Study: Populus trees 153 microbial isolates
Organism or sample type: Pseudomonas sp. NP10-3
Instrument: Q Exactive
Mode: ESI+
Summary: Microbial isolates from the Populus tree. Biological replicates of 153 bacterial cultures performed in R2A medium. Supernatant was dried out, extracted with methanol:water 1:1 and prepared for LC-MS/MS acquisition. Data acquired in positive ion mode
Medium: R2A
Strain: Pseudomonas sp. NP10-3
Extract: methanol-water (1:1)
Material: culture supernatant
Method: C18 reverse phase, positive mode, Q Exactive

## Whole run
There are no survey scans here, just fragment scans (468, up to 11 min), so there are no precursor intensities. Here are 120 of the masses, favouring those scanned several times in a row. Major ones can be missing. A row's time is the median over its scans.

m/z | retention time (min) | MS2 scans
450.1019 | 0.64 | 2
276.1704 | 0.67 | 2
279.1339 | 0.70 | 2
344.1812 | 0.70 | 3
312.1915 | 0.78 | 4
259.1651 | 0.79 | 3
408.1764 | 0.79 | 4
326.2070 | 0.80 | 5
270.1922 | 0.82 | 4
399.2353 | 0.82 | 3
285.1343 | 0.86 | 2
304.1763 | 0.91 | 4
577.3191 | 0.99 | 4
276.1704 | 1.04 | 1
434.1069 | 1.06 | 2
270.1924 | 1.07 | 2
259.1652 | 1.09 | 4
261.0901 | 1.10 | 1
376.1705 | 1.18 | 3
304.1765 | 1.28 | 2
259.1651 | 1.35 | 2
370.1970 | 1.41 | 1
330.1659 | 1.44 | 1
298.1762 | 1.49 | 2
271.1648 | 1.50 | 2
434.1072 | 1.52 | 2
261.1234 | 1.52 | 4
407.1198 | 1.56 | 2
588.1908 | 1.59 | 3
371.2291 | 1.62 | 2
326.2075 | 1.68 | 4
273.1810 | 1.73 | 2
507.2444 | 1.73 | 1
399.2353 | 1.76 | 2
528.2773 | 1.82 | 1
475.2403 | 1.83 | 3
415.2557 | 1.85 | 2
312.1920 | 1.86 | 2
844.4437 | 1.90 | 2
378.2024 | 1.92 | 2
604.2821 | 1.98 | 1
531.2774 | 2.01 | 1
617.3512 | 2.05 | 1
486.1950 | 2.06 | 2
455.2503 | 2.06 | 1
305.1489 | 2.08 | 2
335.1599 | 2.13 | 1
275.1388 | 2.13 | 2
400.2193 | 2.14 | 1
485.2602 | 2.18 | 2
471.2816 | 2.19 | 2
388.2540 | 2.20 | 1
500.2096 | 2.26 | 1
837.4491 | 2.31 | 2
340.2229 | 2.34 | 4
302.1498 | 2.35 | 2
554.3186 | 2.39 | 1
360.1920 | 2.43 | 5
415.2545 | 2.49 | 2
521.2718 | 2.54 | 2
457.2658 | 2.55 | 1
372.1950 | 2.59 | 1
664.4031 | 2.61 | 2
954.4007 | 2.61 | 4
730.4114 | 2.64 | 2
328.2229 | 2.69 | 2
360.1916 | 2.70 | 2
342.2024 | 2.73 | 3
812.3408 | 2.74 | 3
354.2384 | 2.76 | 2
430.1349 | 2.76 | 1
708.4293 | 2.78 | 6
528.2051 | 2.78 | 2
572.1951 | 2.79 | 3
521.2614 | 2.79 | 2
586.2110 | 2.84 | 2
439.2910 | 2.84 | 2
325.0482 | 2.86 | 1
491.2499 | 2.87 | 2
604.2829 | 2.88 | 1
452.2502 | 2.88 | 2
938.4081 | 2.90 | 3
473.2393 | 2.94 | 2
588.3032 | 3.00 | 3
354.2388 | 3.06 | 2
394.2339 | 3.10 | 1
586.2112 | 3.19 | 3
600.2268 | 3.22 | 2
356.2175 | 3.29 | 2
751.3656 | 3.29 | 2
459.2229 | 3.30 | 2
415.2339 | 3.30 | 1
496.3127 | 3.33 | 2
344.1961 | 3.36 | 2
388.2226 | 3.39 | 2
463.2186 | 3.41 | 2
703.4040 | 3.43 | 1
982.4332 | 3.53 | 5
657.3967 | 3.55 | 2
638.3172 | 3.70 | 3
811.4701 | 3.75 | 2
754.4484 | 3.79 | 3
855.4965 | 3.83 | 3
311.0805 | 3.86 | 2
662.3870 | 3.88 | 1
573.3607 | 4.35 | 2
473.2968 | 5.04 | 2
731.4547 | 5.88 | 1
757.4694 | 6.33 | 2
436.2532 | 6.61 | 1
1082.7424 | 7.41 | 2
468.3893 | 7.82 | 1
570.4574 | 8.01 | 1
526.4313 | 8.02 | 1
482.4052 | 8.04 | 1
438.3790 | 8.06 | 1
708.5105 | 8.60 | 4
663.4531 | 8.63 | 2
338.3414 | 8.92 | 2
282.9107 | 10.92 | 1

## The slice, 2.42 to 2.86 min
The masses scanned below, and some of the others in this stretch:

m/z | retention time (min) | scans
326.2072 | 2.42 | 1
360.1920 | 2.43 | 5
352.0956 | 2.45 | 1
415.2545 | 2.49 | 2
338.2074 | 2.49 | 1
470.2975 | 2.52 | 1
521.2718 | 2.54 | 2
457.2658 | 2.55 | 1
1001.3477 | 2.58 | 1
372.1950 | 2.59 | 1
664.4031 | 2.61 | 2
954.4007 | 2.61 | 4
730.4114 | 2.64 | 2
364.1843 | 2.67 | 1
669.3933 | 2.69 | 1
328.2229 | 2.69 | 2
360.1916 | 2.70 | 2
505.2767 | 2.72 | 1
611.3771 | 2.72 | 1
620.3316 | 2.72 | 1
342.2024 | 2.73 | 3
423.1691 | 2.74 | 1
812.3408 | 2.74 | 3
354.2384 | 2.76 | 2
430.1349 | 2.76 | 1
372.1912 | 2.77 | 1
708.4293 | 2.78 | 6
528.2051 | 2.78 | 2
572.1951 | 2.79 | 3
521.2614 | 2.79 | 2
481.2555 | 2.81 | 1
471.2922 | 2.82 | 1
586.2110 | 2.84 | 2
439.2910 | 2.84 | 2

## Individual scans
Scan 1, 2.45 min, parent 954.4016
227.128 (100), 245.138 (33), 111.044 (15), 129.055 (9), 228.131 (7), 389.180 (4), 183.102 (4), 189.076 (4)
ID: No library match. No formula scored well. Low-mass fragments fit 129.055 C6H9O3+, 111.044 C6H7O2+.

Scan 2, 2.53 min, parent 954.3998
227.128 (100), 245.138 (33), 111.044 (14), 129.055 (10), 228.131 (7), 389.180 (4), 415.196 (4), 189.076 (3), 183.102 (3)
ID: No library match. No formula scored well. Low-mass fragments fit 129.055 C6H9O3+, 111.044 C6H7O2+.

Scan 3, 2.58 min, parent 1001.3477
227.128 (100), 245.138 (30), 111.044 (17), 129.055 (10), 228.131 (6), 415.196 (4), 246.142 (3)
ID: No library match. No formula scored well. Low-mass fragments fit 129.055 C6H9O3+, 111.044 C6H7O2+.

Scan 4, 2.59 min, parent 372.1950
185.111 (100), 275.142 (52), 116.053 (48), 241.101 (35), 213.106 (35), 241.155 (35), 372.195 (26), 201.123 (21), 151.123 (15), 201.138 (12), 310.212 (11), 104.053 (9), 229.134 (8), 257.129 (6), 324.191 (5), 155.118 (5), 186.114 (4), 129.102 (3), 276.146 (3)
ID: Ion C17H30N3O4S+, likely [M+H]+ of C17H29N3O4S; structure open. This scan alone may not settle the call.
Annotated peaks:
372.195: C17H30N3O4S+ (precursor)
324.191: C16H26N3O4+
310.212: C16H28N3O3+
275.142: C12H23N2O3S+
257.129: C15H17N2O2+
241.155: C12H21N2O3+
241.101: C11H17N2O2S+
229.134: C14H17N2O+
213.106: C10H17N2OS+
201.138: C13H17N2+
201.123: C9H17N2O3+
185.111: C9H17N2S+
155.118: C8H15N2O+
151.123: C9H15N2+
116.053: C5H10NS+
104.053: C4H10NS+

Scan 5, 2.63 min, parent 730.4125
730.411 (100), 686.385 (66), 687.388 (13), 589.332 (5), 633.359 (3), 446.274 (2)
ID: Likely CC(C)C(NC(=O)C(NC(=O)C1CCCN1C(=O)C(N)C(C)O)C(C)C)C(=O)NC(C(=O)N1CCCC1C(=O)N1CCCC1C(=O)O)C(C)C or a close isomer (C34H57N7O9, [M+Na]+). Class: Polypeptides. Another ion of the same compound would help confirm this.
Annotated peaks:
730.411: C34H57N7NaO9+ (precursor)
686.385: C32H53N7NaO8+
589.332: C27H46N6NaO7+

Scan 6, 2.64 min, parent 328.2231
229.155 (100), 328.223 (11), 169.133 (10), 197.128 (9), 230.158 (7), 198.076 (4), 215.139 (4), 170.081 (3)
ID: [M+H]+ of C16H29N3O4; a weak lead is Diprotin B, CC(C)CC(NC(=O)C1CCCN1C(=O)C(N)C(C)C)C(=O)O or something close to it. Class: Carboxylic acids and derivatives.
Annotated peaks:
328.223: C16H30N3O4+ (precursor)
229.155: C11H21N2O3+
197.128: C10H17N2O2+
169.133: C9H17N2O+
Candidates for C16H29N3O4 [M+H]+, with the chance of each:
Diprotin B, CC(C)CC(NC(=O)C1CCCN1C(=O)C(N)C(C)C)C(=O)O (31%)
CCC(C)C(NC(=O)C1CCCN1C(=O)C(N)C(C)C)C(=O)O (31%)
not listed (38%)

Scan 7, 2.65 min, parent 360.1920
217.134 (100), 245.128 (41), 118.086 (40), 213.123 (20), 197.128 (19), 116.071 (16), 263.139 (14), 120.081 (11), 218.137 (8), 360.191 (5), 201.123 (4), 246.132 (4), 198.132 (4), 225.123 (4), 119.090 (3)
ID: [M+H]+ of C19H25N3O4; a weak lead is Pro-Phe-Pro, O=C(NC(Cc1ccccc1)C(=O)N1CCCC1C(=O)O)C1CCCN1 or something close to it. Class: Polypeptides.
Annotated peaks:
360.191: C19H26N3O4+ (precursor)
263.139: C14H19N2O3+
245.128: C14H17N2O2+
217.134: C13H17N2O+
213.123: C10H17N2O3+
201.123: C9H17N2O3+
197.128: C10H17N2O2+
120.081: C8H10N+
118.086: C5H12NO2+
116.071: C5H10NO2+
Candidates for C19H25N3O4 [M+H]+, with the chance of each:
Pro-Phe-Pro, O=C(NC(Cc1ccccc1)C(=O)N1CCCC1C(=O)O)C1CCCN1 (28%)
Phe-Pro-Pro, NC(Cc1ccccc1)C(=O)N1CCCC1C(=O)N1CCCC1C(=O)O (22%)
not listed (50%)

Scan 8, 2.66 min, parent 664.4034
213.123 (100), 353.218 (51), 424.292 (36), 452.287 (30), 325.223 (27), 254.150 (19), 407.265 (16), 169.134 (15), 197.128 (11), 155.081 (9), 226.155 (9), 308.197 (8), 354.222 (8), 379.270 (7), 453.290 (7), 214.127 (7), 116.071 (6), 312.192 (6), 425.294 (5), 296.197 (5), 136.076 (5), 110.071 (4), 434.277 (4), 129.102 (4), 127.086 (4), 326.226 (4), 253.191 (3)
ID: Ion C32H54N7O8+, likely [M+H]+ of C32H53N7O8; structure open. Class: Polypeptides.
Annotated peaks:
452.287: C22H38N5O5+
312.192: C15H26N3O4+
308.197: C16H26N3O3+
296.197: C15H26N3O3+
254.150: C12H20N3O3+
226.155: C11H20N3O2+
213.123: C10H17N2O3+
197.128: C10H17N2O2+
169.134: C9H17N2O+
155.081: C7H11N2O2+
136.076: C8H10NO+
116.071: C5H10NO2+
110.071: C5H8N3+

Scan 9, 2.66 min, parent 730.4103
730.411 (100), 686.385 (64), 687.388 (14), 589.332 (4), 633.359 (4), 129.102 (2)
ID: Likely CC(C)C(NC(=O)C(NC(=O)C1CCCN1C(=O)C(N)C(C)O)C(C)C)C(=O)NC(C(=O)N1CCCC1C(=O)N1CCCC1C(=O)O)C(C)C or a close isomer (C34H57N7O9, [M+Na]+). Class: Polypeptides. Another ion of the same compound would help confirm this.
Annotated peaks:
730.411: C34H57N7NaO9+ (precursor)
686.385: C32H53N7NaO8+
589.332: C27H46N6NaO7+

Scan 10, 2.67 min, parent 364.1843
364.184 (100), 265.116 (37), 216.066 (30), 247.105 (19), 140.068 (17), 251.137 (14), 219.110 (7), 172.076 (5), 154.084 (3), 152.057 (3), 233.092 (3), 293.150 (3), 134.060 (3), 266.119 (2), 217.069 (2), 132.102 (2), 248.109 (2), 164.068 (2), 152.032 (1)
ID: Tentative composition C16H27N3NaO5+. Another ion of the same compound would help confirm this.
Annotated peaks:
364.184: C16H27N3NaO5+ (precursor)
293.150: C15H21N2O4+
265.116: C11H18N2NaO4+
251.137: C11H20N2NaO3+
247.105: C11H16N2NaO3+
219.110: C10H16N2NaO2+
172.076: C11H10NO+
164.068: C7H11NNaO2+
154.084: C6H13NNaO2+
140.068: C5H11NNaO2+
134.060: C8H8NO+
132.102: C6H14NO2+

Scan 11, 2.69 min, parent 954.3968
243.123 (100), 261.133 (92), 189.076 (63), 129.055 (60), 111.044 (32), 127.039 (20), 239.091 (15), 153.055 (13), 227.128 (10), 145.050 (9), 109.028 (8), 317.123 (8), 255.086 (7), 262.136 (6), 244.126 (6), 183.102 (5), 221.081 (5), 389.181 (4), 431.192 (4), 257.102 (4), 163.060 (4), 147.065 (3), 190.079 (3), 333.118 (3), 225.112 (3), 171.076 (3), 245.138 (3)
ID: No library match. No formula scored well. Low-mass fragments fit 153.055 C8H9O3+, 145.050 C6H9O4+, 129.055 C6H9O3+, 127.039 C6H7O3+, 111.044 C6H7O2+, 109.028 C6H5O2+.

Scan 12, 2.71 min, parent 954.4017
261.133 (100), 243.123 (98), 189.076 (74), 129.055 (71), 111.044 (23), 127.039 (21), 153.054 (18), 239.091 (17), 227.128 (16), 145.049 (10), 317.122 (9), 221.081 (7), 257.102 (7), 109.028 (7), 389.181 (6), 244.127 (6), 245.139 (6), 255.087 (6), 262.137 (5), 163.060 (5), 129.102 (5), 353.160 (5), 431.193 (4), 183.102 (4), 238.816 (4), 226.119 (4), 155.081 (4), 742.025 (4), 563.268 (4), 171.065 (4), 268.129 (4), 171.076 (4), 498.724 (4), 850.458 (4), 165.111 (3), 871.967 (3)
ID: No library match. No formula scored well. Low-mass fragments fit 153.054 C8H9O3+, 129.055 C6H9O3+, 127.039 C6H7O3+, 111.044 C6H7O2+, 109.028 C6H5O2+.

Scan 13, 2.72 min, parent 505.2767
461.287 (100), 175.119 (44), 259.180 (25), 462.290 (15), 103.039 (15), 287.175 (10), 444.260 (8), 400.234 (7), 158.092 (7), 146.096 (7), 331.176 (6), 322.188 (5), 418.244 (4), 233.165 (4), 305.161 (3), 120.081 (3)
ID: Ion C24H37N6O6+, likely [M+H]+ of C24H36N6O6; structure open.
Annotated peaks:
461.287: C23H37N6O4+
444.260: C23H34N5O4+
418.244: C21H32N5O4+
400.234: C21H30N5O3+
331.176: C17H23N4O3+
322.188: C15H24N5O3+
287.175: C17H23N2O2+
259.180: C16H23N2O+
233.165: C14H21N2O+
175.119: C6H15N4O2+
158.092: C6H12N3O2+
146.096: C10H12N+
103.039: C4H7O3+

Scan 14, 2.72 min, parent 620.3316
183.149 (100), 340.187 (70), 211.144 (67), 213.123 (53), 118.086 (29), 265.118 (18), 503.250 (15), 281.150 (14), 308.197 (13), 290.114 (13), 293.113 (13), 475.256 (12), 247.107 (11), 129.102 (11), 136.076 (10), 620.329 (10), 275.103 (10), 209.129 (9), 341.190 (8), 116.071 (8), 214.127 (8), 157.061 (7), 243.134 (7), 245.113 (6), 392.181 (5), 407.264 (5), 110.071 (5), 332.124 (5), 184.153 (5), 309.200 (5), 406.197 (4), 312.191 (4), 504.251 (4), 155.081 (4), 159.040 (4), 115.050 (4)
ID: Ion C30H46N5O9+, likely [M+H]+ of C30H45N5O9; structure open. Class: Polypeptides.
Annotated peaks:
620.329: C30H46N5O9+ (precursor)
503.250: C25H35N4O7+
475.256: C24H35N4O6+
406.197: C20H28N3O6+
392.181: C19H26N3O6+
340.187: C16H26N3O5+
332.124: C16H18N3O5+
312.191: C15H26N3O4+
308.197: C16H26N3O3+
293.113: C14H17N2O5+
290.114: C14H16N3O4+
281.150: C14H21N2O4+
275.103: C14H15N2O4+
265.118: C13H17N2O4+
247.107: C13H15N2O3+
245.113: C10H17N2O5+
243.134: C11H19N2O4+
213.123: C10H17N2O3+
211.144: C11H19N2O2+
209.129: C11H17N2O2+
183.149: C10H19N2O+
157.061: C6H9N2O3+
136.076: C8H10NO+
129.102: C6H13N2O+
118.086: C5H12NO2+
116.071: C5H10NO2+
110.071: C5H8N3+

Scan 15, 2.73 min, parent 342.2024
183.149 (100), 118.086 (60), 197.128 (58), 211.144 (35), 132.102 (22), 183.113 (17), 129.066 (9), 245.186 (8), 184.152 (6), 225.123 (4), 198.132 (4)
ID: Ion C16H28N3O5+, likely [M+H]+ of C16H27N3O5; structure open.
Annotated peaks:
245.186: C12H25N2O3+
225.123: C11H17N2O3+
211.144: C11H19N2O2+
197.128: C10H17N2O2+
183.149: C10H19N2O+
183.113: C9H15N2O2+
132.102: C6H14NO2+
129.066: C5H9N2O2+
118.086: C5H12NO2+

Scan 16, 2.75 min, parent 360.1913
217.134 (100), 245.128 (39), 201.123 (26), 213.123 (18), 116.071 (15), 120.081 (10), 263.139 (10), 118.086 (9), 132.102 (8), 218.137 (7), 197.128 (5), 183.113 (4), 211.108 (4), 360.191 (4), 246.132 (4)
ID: [M+H]+ of C19H25N3O4; a weak lead is Pro-Phe-Pro, O=C(NC(Cc1ccccc1)C(=O)N1CCCC1C(=O)O)C1CCCN1 or something close to it. Class: Polypeptides.
Annotated peaks:
360.191: C19H26N3O4+ (precursor)
263.139: C14H19N2O3+
245.128: C14H17N2O2+
217.134: C13H17N2O+
213.123: C10H17N2O3+
201.123: C9H17N2O3+
197.128: C10H17N2O2+
183.113: C9H15N2O2+
132.102: C6H14NO2+
120.081: C8H10N+
118.086: C5H12NO2+
116.071: C5H10NO2+
Candidates for C19H25N3O4 [M+H]+, with the chance of each:
Pro-Phe-Pro, O=C(NC(Cc1ccccc1)C(=O)N1CCCC1C(=O)O)C1CCCN1 (28%)
Phe-Pro-Pro, NC(Cc1ccccc1)C(=O)N1CCCC1C(=O)N1CCCC1C(=O)O (22%)
not listed (50%)

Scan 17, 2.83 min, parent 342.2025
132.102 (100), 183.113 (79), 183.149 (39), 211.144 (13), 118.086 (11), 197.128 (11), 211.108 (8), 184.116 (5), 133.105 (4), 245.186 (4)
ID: Ion C16H28N3O5+, likely [M+H]+ of C16H27N3O5; structure open.
Annotated peaks:
211.144: C11H19N2O2+
211.108: C10H15N2O3+
197.128: C10H17N2O2+
183.149: C10H19N2O+
183.113: C9H15N2O2+
132.102: C6H14NO2+
118.086: C5H12NO2+

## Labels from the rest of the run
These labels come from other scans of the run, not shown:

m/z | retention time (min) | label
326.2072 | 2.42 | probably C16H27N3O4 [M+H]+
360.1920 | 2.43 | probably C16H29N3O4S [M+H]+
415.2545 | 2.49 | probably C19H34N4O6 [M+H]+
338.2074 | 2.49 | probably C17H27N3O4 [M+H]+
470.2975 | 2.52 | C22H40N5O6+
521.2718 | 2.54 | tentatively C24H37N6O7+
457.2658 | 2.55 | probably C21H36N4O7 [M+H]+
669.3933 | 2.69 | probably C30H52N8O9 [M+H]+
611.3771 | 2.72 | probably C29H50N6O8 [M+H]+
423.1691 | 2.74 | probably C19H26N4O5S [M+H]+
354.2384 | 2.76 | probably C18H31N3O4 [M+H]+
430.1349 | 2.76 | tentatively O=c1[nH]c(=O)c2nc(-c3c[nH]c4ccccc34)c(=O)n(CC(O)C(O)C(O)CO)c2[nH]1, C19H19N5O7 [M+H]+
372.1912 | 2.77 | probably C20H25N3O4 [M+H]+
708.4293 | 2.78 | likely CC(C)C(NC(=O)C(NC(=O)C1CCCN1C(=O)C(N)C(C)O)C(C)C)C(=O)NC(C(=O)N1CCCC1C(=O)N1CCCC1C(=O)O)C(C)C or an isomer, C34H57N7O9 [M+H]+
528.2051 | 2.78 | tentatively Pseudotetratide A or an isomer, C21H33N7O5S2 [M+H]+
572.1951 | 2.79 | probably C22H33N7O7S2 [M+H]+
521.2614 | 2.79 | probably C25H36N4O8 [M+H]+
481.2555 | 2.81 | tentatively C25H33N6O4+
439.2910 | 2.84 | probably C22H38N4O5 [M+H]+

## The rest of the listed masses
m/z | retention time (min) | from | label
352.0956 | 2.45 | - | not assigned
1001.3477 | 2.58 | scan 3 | not assigned
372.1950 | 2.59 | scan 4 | probably C17H29N3O4S [M+H]+
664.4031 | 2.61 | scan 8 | probably C32H53N7O8 [M+H]+
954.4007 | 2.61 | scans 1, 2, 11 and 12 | not assigned
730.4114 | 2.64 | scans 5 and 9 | likely CC(C)C(NC(=O)C(NC(=O)C1CCCN1C(=O)C(N)C(C)O)C(C)C)C(=O)NC(C(=O)N1CCCC1C(=O)N1CCCC1C(=O)O)C(C)C or an isomer, C34H57N7O9 [M+Na]+
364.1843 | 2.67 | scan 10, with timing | probably [M+Na]+ of the molecule that gives 342.2024 (C16H27N3O5)
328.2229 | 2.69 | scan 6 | tentatively Diprotin B or an isomer, C16H29N3O4 [M+H]+
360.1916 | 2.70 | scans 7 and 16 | tentatively Pro-Phe-Pro or an isomer, C19H25N3O4 [M+H]+
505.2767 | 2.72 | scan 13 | probably C24H36N6O6 [M+H]+
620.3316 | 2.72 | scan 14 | probably C30H45N5O9 [M+H]+
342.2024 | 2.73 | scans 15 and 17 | probably C16H27N3O5 [M+H]+
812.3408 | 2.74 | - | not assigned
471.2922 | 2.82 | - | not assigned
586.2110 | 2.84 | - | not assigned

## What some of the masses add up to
- At 2.73 min, 2 masses probably come from one molecule, C16H27N3O5: 342.2024 [M+H]+ and 364.1843 [M+Na]+.